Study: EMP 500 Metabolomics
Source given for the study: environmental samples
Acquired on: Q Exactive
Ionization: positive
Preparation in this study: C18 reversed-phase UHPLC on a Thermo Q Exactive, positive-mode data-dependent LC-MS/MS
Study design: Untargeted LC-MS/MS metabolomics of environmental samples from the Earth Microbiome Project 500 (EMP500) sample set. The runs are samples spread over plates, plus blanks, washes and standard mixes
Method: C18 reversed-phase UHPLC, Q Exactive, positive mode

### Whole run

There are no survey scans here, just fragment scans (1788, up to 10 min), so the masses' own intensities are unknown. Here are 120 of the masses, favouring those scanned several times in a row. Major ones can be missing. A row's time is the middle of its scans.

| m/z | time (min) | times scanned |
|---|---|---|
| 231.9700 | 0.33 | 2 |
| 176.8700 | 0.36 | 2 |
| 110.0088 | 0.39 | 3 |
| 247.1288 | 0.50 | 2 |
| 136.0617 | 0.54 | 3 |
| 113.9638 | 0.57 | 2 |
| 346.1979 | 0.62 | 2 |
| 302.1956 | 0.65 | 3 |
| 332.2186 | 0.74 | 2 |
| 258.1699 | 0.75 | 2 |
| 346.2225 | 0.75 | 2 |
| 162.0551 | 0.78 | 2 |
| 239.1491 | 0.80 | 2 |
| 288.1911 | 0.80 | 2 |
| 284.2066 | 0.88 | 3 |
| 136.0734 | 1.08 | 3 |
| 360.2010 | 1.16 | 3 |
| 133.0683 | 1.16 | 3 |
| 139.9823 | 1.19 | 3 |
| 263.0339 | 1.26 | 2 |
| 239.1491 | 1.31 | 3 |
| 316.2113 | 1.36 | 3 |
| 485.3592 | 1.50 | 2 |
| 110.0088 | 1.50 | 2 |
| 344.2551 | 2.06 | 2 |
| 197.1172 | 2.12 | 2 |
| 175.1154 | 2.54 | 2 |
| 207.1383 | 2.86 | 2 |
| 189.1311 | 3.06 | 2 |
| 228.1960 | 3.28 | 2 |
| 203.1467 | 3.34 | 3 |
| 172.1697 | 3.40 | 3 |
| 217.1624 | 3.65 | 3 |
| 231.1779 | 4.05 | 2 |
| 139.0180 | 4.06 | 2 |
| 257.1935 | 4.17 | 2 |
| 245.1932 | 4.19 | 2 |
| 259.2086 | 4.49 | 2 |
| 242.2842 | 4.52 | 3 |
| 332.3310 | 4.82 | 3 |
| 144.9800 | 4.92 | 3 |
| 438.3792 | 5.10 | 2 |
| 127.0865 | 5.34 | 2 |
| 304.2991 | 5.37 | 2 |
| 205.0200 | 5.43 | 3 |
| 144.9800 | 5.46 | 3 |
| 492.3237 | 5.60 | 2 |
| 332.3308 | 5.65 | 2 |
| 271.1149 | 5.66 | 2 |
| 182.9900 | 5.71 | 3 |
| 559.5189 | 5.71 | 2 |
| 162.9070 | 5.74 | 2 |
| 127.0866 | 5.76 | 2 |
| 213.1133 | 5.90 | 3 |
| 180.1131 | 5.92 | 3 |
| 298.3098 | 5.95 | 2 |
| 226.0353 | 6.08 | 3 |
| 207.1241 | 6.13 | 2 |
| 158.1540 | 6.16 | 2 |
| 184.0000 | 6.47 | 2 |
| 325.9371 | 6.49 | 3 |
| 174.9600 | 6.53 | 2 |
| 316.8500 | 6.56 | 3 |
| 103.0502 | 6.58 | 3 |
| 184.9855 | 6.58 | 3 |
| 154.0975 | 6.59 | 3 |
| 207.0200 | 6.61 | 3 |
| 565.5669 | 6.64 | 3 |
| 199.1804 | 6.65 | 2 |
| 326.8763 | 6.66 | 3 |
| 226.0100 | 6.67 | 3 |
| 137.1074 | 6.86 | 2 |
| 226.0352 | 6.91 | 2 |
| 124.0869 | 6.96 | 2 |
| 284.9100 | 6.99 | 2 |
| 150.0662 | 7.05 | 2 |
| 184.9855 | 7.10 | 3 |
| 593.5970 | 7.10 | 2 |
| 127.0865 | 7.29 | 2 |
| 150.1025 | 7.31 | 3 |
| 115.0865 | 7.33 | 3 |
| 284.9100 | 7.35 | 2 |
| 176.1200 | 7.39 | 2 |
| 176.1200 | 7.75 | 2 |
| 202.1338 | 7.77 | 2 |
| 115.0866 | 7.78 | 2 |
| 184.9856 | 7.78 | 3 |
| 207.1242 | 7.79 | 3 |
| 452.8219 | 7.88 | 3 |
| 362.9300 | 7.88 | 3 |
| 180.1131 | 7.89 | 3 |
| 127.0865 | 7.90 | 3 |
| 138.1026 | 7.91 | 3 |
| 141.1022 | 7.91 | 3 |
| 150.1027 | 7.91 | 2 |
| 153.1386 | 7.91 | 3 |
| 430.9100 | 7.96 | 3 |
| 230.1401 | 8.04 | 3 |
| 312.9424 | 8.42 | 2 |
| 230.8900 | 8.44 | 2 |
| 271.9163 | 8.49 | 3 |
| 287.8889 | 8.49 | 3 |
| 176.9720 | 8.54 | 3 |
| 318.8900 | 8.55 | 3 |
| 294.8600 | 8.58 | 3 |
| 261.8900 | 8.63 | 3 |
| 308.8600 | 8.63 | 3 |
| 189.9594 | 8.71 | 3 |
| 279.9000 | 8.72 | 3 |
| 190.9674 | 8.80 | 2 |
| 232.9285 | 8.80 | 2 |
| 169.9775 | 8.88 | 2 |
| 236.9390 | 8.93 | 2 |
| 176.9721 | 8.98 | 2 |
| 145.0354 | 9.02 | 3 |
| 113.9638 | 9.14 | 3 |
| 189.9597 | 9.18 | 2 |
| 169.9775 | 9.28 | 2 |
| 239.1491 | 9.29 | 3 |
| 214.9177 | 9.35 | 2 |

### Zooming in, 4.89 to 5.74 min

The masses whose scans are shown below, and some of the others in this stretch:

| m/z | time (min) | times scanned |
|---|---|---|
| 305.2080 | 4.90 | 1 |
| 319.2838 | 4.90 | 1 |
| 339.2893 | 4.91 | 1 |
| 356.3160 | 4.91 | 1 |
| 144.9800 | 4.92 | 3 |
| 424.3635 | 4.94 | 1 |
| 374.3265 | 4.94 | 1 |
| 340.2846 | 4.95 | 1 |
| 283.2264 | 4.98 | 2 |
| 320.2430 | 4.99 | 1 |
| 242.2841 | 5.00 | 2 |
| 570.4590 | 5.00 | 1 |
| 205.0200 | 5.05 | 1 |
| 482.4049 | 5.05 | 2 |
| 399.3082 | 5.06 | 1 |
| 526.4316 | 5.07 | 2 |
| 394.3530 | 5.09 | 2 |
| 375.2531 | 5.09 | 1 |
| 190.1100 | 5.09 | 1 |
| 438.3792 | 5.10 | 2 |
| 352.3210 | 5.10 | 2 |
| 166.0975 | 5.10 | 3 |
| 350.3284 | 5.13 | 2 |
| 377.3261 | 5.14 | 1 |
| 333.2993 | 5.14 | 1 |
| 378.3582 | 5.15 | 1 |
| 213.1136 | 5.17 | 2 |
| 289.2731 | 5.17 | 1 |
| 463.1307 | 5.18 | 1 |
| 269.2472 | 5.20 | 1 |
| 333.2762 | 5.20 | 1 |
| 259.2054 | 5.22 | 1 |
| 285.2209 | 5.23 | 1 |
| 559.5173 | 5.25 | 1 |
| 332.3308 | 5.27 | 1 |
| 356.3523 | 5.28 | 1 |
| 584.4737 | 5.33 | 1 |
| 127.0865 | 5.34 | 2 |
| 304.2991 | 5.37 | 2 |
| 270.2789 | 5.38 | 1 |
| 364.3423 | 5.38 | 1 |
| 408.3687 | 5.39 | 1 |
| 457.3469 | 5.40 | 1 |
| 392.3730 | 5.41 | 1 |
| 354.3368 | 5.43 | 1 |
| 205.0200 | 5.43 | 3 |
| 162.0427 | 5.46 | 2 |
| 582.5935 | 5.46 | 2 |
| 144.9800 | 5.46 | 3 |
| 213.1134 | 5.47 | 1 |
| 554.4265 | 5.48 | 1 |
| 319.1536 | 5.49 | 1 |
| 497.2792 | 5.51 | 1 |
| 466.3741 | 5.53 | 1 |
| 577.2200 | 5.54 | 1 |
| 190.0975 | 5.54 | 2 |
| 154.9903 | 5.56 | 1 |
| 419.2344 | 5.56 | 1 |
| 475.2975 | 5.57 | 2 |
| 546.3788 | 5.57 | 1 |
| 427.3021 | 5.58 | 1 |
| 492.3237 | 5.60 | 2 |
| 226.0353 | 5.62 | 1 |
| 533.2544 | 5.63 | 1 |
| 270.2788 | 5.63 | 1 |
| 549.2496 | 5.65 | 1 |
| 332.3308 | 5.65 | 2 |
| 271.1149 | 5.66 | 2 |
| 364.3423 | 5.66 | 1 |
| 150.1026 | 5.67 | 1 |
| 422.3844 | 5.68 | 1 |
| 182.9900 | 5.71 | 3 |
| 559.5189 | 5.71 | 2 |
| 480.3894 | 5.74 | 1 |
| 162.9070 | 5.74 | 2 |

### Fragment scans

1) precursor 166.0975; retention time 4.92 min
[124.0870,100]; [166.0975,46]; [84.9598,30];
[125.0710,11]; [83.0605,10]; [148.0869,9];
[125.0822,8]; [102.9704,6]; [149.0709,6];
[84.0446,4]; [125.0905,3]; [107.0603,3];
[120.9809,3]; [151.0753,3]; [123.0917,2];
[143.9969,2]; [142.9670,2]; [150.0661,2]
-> Assigned ions: 125.0710 C6H9N2O+, 124.0870 C6H10N3+, 83.0605 C4H7N2+. Likely formula C8H11N3O ([M+H]+, ion C8H12N3O+).
Chance of each structure for C8H11N3O [M+H]+:
  N-(2,4-diaminophenyl)acetamide, CC(=O)Nc1ccc(N)cc1N (0.08)
  CC(=O)Nc1cnc(C)nc1C (in silico) (0.05)
  N-(2,5-dimethylpyrimidin-4-yl)acetamide, CC(=O)Nc1nc(C)ncc1C (in silico) (0.03)
  not listed (0.84)

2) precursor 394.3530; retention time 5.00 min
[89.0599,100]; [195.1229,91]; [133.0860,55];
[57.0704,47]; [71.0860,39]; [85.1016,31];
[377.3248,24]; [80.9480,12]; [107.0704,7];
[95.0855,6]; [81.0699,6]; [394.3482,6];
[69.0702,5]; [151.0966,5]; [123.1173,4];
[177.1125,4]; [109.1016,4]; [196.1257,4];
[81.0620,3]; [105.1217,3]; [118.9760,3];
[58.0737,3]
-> Fragments: 195.1229 C8H19O5+, 85.1016 C6H13+, 71.0860 C5H11+, 57.0704 C4H9+. Likely formula C21H44O5 ([M+NH4]+, ion C21H48NO5+). Likely class: Organooxygen compounds.

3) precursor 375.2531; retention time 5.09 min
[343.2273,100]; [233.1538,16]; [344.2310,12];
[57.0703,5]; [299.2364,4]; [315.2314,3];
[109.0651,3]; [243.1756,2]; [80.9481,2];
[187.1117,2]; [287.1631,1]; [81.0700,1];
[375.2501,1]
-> Assigned ions: 343.2273 C22H31O3+, 299.2364 C21H31O+, 233.1538 C15H21O2+, 57.0703 C4H9+. Likely formula C23H34O4 ([M+H]+, ion C23H35O4+). Likely class: Organooxygen compounds.
Chance of each structure for C23H34O4 [M+H]+:
  COC(=O)C1CCCCC1C(=O)c1cc(C(C)(C)C)c(O)c(C(C)(C)C)c1 (in silico) (0.10)
  not listed (0.90)

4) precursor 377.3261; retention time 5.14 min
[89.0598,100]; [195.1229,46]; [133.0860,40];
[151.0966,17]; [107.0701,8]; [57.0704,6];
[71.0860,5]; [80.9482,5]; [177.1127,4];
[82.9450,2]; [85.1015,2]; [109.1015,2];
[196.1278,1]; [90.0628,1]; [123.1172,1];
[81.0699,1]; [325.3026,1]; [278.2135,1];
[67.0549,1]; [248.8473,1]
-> Elutes with scan 2, and together they fit one molecule, C21H44O5, as [M+NH4]+ there and [M+H]+ here. Fragment formulas: 195.1229 C8H19O5+, 151.0966 C6H15O4+, 107.0701 C4H11O3+, 71.0860 C5H11+, 57.0704 C4H9+. [M+H]+ of C21H44O5; a weak lead is 2-[2-[2-(2-tridecoxyethoxy)ethoxy]ethoxy]ethanol, CCCCCCCCCCCCCOCCOCCOCCOCCO or something close to it. Likely class: Organooxygen compounds.

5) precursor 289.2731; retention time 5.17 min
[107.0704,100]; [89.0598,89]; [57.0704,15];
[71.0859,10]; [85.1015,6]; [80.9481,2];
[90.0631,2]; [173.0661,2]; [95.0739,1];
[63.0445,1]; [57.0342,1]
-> Peaks explained: 107.0704 C4H11O3+, 85.1015 C6H13+, 71.0859 C5H11+, 57.0704 C4H9+. Likely formula C17H36O3 ([M+H]+, ion C17H37O3+). Likely class: Organooxygen compounds.
Chance of each structure for C17H36O3 [M+H]+:
  2-(2-tridecoxyethoxy)ethanol, CCCCCCCCCCCCCOCCOCCO (0.27)
  not listed (0.73)

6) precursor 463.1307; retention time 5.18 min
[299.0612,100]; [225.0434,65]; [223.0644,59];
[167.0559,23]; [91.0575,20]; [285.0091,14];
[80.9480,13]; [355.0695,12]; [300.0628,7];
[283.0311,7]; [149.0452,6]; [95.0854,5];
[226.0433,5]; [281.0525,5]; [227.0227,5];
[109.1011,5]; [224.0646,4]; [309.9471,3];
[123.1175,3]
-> Likely siloxane background ion.

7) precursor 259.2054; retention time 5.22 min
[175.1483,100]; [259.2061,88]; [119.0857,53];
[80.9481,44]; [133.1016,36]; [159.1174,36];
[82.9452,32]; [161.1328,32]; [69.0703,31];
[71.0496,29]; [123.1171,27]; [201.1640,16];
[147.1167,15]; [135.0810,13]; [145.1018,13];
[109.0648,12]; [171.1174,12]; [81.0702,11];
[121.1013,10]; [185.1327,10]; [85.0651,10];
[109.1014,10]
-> Assigned ions: 175.1483 C13H19+, 161.1328 C12H17+, 159.1174 C12H15+, 133.1016 C10H13+, 119.0857 C9H11+, 69.0703 C5H9+. Ion formula C18H27O+; adduct and structure open. Likely class: Prenol lipids.

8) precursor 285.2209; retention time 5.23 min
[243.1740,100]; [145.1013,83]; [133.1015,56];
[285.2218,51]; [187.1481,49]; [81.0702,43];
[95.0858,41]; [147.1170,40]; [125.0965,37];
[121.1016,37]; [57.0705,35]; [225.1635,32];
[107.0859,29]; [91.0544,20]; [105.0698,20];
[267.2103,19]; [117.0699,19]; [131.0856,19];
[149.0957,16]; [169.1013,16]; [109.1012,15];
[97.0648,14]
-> Assigned product ions: 243.1740 C17H23O+, 145.1013 C11H13+. Ion formula C20H29O+; adduct and structure open. Likely class: Prenol lipids.

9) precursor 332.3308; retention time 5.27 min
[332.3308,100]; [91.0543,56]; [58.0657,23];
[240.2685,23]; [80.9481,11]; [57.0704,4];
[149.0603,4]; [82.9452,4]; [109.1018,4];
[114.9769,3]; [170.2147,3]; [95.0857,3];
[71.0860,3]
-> Fragment formulas: 240.2685 C16H34N+, 109.1018 C8H13+, 95.0857 C7H11+, 91.0543 C7H7+, 58.0657 C3H8N+, 57.0704 C4H9+. Ion formula C23H42N+; adduct and structure open. Likely class: Benzene and substituted derivatives.

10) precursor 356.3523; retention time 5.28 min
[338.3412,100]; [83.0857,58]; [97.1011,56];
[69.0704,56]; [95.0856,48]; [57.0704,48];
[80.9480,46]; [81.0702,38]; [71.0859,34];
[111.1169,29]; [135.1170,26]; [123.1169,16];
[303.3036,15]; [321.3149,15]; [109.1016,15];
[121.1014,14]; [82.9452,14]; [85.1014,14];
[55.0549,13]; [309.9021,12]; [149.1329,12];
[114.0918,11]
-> Peaks explained: 338.3412 C22H44NO+, 97.1011 C7H13+, 83.0857 C6H11+. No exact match. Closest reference: FA 22:1 ([M+H]+ 339.3258), shifted by +17.0265 (+H3N). Ion formula C22H46NO2+. Treat the relationship as a lead only.

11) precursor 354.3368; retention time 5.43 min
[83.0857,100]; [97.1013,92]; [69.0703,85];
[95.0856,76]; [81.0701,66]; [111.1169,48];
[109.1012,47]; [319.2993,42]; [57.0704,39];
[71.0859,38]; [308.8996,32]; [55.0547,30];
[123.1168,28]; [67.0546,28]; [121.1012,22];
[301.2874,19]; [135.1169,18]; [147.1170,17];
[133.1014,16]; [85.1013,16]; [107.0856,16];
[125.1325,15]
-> Assigned ions: 111.1169 C8H15+, 97.1013 C7H13+, 95.0856 C7H11+, 83.0857 C6H11+, 81.0701 C6H9+, 69.0703 C5H9+. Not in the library, but it fragments like FA 22:1 amide offset by +15.9949 = +O. So [M+H]+ of C22H43NO2. The scaffold is a hypothesis.

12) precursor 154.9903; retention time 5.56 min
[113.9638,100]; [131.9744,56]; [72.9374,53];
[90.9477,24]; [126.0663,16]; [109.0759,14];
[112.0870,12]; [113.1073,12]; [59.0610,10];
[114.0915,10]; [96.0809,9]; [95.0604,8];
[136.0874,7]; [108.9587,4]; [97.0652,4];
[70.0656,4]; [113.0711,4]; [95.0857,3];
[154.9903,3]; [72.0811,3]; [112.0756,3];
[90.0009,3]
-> Probably not a sample metabolite as such: iron adduct ion, FeC4H7N2O+.

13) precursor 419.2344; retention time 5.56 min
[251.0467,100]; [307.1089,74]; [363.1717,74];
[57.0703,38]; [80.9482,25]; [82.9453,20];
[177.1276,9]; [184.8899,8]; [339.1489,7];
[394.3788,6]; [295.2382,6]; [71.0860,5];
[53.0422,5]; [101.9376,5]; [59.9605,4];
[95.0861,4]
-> Assigned product ions: 363.1717 C20H28O4P+, 307.1089 C16H20O4P+, 251.0467 C12H12O4P+. Likely formula C24H35O4P ([M+H]+, ion C24H36O4P+). Likely class: Organic phosphoric acids and derivatives.
Chance of each structure for C24H35O4P [M+H]+:
  CC(C)(C)c1ccc(OP(=O)(O)Oc2ccccc2C(C)(C)C)c(C(C)(C)C)c1 (0.22)
  CC(C)(C)c1ccc(OP(=O)(O)Oc2ccc(C(C)(C)C)cc2C(C)(C)C)cc1 (in silico) (0.05)
  not listed (0.73)

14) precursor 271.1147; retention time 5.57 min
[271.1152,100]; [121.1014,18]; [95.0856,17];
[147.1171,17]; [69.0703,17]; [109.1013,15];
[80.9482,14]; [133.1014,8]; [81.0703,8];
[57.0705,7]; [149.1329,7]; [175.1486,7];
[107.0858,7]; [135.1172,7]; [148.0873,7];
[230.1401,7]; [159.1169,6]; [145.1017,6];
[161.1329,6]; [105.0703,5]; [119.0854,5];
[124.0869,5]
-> Likely inorganic or metal-containing ion. This scan alone may not settle the call.

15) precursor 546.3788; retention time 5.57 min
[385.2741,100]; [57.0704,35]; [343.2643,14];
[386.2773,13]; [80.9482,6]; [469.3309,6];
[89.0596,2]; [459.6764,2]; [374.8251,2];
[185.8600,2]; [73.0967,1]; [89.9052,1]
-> Assigned product ions: 385.2741 C25H37O3+, 57.0704 C4H9+. Likely formula C32H48O6 ([M+NH4]+, ion C32H52NO6+). Likely class: Prenol lipids.

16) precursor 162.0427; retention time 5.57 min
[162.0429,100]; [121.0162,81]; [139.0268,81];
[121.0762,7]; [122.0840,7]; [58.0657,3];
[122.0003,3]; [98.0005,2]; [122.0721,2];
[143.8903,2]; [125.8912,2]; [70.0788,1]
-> Probably not a sample metabolite as such: calcium adduct ion, CaC2H10N4O2+.

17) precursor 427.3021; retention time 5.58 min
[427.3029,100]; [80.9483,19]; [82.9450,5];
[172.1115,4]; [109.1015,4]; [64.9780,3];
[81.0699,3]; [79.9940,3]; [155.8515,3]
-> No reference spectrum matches. Formula: undetermined. Low-mass fragments fit 172.1115 C12H14N+, 109.1015 C8H13+, 81.0699 C6H9+.

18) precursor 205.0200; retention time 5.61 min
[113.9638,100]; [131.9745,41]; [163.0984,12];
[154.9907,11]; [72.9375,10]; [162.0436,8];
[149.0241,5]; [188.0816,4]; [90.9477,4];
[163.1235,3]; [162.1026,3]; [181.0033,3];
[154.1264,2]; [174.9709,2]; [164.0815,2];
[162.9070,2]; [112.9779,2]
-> Likely inorganic or metal-containing ion.

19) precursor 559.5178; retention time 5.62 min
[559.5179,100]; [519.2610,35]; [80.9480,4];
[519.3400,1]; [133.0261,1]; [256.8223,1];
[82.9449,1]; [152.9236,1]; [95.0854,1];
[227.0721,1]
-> Ion formula C34H68N2NaO2+; adduct and structure open. This ion alone may not settle the call.

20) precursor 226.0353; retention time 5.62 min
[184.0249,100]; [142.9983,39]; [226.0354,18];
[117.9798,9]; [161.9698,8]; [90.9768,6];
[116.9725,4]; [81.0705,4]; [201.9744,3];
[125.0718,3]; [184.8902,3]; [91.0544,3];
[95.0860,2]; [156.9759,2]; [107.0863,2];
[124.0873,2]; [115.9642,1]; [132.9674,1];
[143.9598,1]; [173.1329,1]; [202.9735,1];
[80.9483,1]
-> Likely inorganic or metal-containing ion. This scan alone may not settle the call.

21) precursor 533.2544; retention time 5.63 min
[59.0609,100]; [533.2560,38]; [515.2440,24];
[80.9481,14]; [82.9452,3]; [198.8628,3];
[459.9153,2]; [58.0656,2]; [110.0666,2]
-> Likely formula C33H32N4O3 ([M+H]+, ion C33H33N4O3+). Likely class: Tetrapyrroles and derivatives. This scan alone may not settle the call.

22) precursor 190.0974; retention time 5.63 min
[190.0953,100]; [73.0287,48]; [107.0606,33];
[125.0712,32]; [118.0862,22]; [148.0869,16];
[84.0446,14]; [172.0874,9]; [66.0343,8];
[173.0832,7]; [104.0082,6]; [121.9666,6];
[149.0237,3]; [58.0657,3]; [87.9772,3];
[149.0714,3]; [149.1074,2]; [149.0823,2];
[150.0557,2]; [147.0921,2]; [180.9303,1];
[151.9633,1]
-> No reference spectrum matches. Formula: undetermined. Neutral losses: H2O to 172.0874, C2H2O to 148.0869. Low-mass fragments fit 148.0869 C8H10N3+, 107.0606 C6H7N2+, 84.0446 C4H6NO+, 66.0343 C4H4N+, 58.0657 C3H8N+.

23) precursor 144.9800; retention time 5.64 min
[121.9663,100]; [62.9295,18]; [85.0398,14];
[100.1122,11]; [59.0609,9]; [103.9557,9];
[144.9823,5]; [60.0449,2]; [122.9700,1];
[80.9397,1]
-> Likely inorganic or metal-containing ion. This scan alone may not settle the call.

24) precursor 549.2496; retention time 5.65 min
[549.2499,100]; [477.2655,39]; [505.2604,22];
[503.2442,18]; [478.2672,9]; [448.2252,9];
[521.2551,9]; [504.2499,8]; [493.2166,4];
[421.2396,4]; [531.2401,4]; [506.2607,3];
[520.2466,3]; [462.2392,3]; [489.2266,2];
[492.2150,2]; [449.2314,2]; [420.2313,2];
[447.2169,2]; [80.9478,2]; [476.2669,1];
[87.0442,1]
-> Fragment formulas: 505.2604 C32H33N4O2+, 477.2655 C31H33N4O+. [M+H]+ of C33H32N4O4; a weak lead is C=Cc1c(C)c2cc3nc4c5c6nc(cc7[nH]c(cc1[nH]2)c(C)c7CC)C(C)=C6C(=O)OC5(O)C(=O)CCC4C3C or something close to it. Likely class: Tetrapyrroles and derivatives.
Chance of each structure for C33H32N4O4 [M+H]+:
  C=Cc1c(C)c2cc3nc4c5c6nc(cc7[nH]c(cc1[nH]2)c(C)c7CC)C(C)=C6C(=O)OC5(O)C(=O)CCC4C3C (0.35)
  C=CC1=C(C)c2cc3[nH]c(c4c5[nH]c(cc6nc(cc1n2)C(C)=C6CC)c(C)c5C(=O)OC4=O)C(CCC=O)C3C (in silico) (0.04)
  not listed (0.61)

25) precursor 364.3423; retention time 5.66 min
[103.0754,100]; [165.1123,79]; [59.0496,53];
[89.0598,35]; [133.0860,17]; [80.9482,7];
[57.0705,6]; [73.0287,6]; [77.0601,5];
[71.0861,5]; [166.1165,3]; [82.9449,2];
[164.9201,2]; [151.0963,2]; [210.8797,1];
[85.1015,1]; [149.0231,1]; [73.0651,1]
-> Assigned product ions: 165.1123 C7H17O4+, 103.0754 C5H11O2+, 59.0496 C3H7O+, 57.0705 C4H9+. Likely formula C20H42O4 ([M+NH4]+, ion C20H46NO4+). Likely class: Organooxygen compounds.
Chance of each structure for C20H42O4 [M+NH4]+:
  1-[2-[2-(2-methoxyethoxy)ethoxy]ethoxy]tridecane, CCCCCCCCCCCCCOCCOCCOCCOC (0.49)
  CCCCCCCCCCCC(C)OCCOCCOCCOC (in silico) (0.04)
  not listed (0.47)

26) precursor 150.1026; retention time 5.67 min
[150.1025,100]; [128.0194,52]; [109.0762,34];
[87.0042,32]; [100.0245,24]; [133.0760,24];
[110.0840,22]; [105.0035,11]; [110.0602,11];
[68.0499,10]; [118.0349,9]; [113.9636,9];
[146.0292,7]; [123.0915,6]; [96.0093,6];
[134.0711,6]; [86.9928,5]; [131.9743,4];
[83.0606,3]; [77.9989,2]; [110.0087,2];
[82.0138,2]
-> Ion formula C8H12N3+; adduct and structure open. This scan alone may not settle the call.

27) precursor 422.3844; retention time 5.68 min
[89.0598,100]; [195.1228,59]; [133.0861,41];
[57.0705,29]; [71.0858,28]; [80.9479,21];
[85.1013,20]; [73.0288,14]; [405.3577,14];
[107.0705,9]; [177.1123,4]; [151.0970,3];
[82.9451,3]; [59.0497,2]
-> Fragments: 195.1228 C8H19O5+, 71.0858 C5H11+, 57.0705 C4H9+. Likely 2-[2-[2-(2-pentadecoxyethoxy)ethoxy]ethoxy]ethanol, CCCCCCCCCCCCCCCOCCOCCOCCOCCO or a close isomer (C23H48O5, [M+NH4]+). Likely class: Organooxygen compounds.

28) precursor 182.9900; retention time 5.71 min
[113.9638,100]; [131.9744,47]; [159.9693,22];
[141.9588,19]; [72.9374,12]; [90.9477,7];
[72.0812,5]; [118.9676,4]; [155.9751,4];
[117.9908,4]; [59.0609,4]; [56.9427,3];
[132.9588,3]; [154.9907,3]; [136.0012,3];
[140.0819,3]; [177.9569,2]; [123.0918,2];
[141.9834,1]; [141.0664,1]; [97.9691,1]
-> Likely inorganic or metal-containing ion. This scan alone may not settle the call.

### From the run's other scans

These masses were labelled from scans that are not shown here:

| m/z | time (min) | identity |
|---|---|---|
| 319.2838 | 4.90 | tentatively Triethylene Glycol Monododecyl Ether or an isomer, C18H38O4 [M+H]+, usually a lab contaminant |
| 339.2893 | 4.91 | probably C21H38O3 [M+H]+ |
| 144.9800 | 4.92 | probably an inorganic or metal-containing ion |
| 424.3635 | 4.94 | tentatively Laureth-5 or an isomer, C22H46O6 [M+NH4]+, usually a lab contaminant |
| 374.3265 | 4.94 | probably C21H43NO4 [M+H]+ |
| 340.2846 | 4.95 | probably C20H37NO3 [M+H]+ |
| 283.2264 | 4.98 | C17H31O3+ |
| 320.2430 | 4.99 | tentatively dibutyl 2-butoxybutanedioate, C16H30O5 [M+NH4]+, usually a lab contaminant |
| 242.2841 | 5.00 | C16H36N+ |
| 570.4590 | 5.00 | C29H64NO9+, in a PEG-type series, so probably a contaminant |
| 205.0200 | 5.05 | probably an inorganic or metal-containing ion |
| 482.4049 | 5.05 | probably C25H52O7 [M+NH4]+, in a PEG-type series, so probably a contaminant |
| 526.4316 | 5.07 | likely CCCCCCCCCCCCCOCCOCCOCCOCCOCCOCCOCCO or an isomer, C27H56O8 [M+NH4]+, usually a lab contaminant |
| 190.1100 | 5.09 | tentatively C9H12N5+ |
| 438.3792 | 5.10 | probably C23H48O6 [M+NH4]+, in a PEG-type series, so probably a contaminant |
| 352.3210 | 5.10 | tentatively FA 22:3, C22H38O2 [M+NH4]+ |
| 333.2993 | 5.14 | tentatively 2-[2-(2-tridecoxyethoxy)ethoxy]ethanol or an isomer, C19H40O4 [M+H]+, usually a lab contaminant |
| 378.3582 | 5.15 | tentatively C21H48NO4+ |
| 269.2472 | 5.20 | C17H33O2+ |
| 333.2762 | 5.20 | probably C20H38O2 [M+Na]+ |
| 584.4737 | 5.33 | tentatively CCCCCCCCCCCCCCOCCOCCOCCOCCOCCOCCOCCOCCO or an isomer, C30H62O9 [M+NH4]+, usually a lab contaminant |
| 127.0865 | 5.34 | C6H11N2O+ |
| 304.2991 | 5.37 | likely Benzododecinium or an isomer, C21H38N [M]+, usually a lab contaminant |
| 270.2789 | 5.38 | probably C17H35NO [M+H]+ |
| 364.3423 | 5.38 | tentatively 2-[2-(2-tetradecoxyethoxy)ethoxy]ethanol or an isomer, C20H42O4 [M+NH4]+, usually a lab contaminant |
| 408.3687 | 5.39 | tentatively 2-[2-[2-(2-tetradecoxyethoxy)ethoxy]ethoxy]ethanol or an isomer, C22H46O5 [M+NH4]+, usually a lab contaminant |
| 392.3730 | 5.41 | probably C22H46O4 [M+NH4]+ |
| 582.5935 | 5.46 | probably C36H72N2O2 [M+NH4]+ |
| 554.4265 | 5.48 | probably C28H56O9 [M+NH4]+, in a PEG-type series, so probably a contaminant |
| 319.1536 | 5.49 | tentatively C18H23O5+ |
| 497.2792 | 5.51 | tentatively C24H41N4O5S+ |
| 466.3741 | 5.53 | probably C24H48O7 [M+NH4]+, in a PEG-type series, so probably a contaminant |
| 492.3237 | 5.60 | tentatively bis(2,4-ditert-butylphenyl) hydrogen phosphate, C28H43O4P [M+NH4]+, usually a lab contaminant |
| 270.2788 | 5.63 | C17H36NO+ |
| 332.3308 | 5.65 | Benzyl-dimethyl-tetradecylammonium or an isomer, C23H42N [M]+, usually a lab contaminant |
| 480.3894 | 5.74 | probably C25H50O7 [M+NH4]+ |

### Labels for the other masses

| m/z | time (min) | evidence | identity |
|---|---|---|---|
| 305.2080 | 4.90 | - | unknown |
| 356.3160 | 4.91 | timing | probably [M+NH4]+ of the molecule that gives 339.2893 (C21H38O3) |
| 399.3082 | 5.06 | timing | probably [M+Na]+ of the molecule that gives 377.3261 (C21H44O5), usually a lab contaminant |
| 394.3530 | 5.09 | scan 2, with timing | probably [M+NH4]+ of the molecule that gives 377.3261 (C21H44O5), usually a lab contaminant |
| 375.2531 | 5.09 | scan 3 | probably C23H34O4 [M+H]+ |
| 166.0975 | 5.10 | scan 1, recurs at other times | probably C8H11N3O [M+H]+ (perhaps background, or a peak's tail) |
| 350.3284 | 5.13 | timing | probably [M+NH4]+ of the molecule that gives 333.2993 (tentatively 2-[2-(2-tridecoxyethoxy)ethoxy]ethanol or an isomer), usually a lab contaminant |
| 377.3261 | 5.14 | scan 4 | tentatively 2-[2-[2-(2-tridecoxyethoxy)ethoxy]ethoxy]ethanol or an isomer, C21H44O5 [M+H]+, usually a lab contaminant |
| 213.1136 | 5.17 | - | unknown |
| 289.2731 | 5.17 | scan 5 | probably C17H36O3 [M+H]+ |
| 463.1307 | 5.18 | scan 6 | probably a siloxane background ion |
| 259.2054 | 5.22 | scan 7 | C18H27O+ |
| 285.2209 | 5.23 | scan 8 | C20H29O+ |
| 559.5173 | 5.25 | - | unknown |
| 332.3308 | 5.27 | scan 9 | C23H42N+ |
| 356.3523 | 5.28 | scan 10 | C22H46NO2+ |
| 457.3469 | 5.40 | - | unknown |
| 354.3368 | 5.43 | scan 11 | probably C22H43NO2 [M+H]+ |
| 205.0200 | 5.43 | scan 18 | probably an inorganic or metal-containing ion |
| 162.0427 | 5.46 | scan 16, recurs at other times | probably a calcium adduct ion (perhaps background, or a peak's tail) |
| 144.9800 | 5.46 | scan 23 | probably an inorganic or metal-containing ion |
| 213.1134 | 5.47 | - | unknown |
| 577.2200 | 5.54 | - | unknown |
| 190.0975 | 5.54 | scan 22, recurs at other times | unknown (perhaps background, or a peak's tail) |
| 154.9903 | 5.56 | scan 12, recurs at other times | probably an iron adduct ion (perhaps background, or a peak's tail) |
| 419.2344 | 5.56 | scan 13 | probably C24H35O4P [M+H]+ |
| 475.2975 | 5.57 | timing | probably [M+H]+ of the molecule that gives 492.3237 (C28H43O4P), usually a lab contaminant |
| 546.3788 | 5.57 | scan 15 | probably C32H48O6 [M+NH4]+ |
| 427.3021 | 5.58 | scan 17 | unknown |
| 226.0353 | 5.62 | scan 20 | probably an inorganic or metal-containing ion |
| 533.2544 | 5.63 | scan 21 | probably C33H32N4O3 [M+H]+ |
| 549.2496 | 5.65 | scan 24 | tentatively C=Cc1c(C)c2cc3nc4c5c6nc(cc7[nH]c(cc1[nH]2)c(C)c7CC)C(C)=C6C(=O)OC5(O)C(=O)CCC4C3C or an isomer, C33H32N4O4 [M+H]+ |
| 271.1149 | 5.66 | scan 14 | probably an inorganic or metal-containing ion |
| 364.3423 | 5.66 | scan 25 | probably C20H42O4 [M+NH4]+, in a PEG-type series, so probably a contaminant |
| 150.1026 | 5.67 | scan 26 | probably C8H12N3+ |
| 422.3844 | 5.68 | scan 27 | likely 2-[2-[2-(2-pentadecoxyethoxy)ethoxy]ethoxy]ethanol or an isomer, C23H48O5 [M+NH4]+, usually a lab contaminant |
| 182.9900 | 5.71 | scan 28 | probably an inorganic or metal-containing ion |
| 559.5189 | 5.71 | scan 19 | probably C34H68N2NaO2+ |
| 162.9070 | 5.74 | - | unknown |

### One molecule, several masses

- At 4.91 min, 2 masses probably come from one molecule, C21H38O3: 339.2893 [M+H]+ and 356.3160 [M+NH4]+.
- At 5.14 min, 3 masses probably come from one molecule, tentatively 2-[2-[2-(2-tridecoxyethoxy)ethoxy]ethoxy]ethanol or an isomer (C21H44O5), usually a lab contaminant: 377.3261 [M+H]+, 399.3082 [M+Na]+ and 394.3530 [M+NH4]+.
- At 5.14 min, 2 masses probably come from one molecule, tentatively 2-[2-(2-tridecoxyethoxy)ethoxy]ethanol or an isomer (C19H40O4), usually a lab contaminant: 333.2993 [M+H]+ and 350.3284 [M+NH4]+.
- At 5.60 min, 2 masses probably come from one molecule, tentatively bis(2,4-ditert-butylphenyl) hydrogen phosphate (C28H43O4P), usually a lab contaminant: 492.3237 [M+NH4]+ and 475.2975 [M+H]+.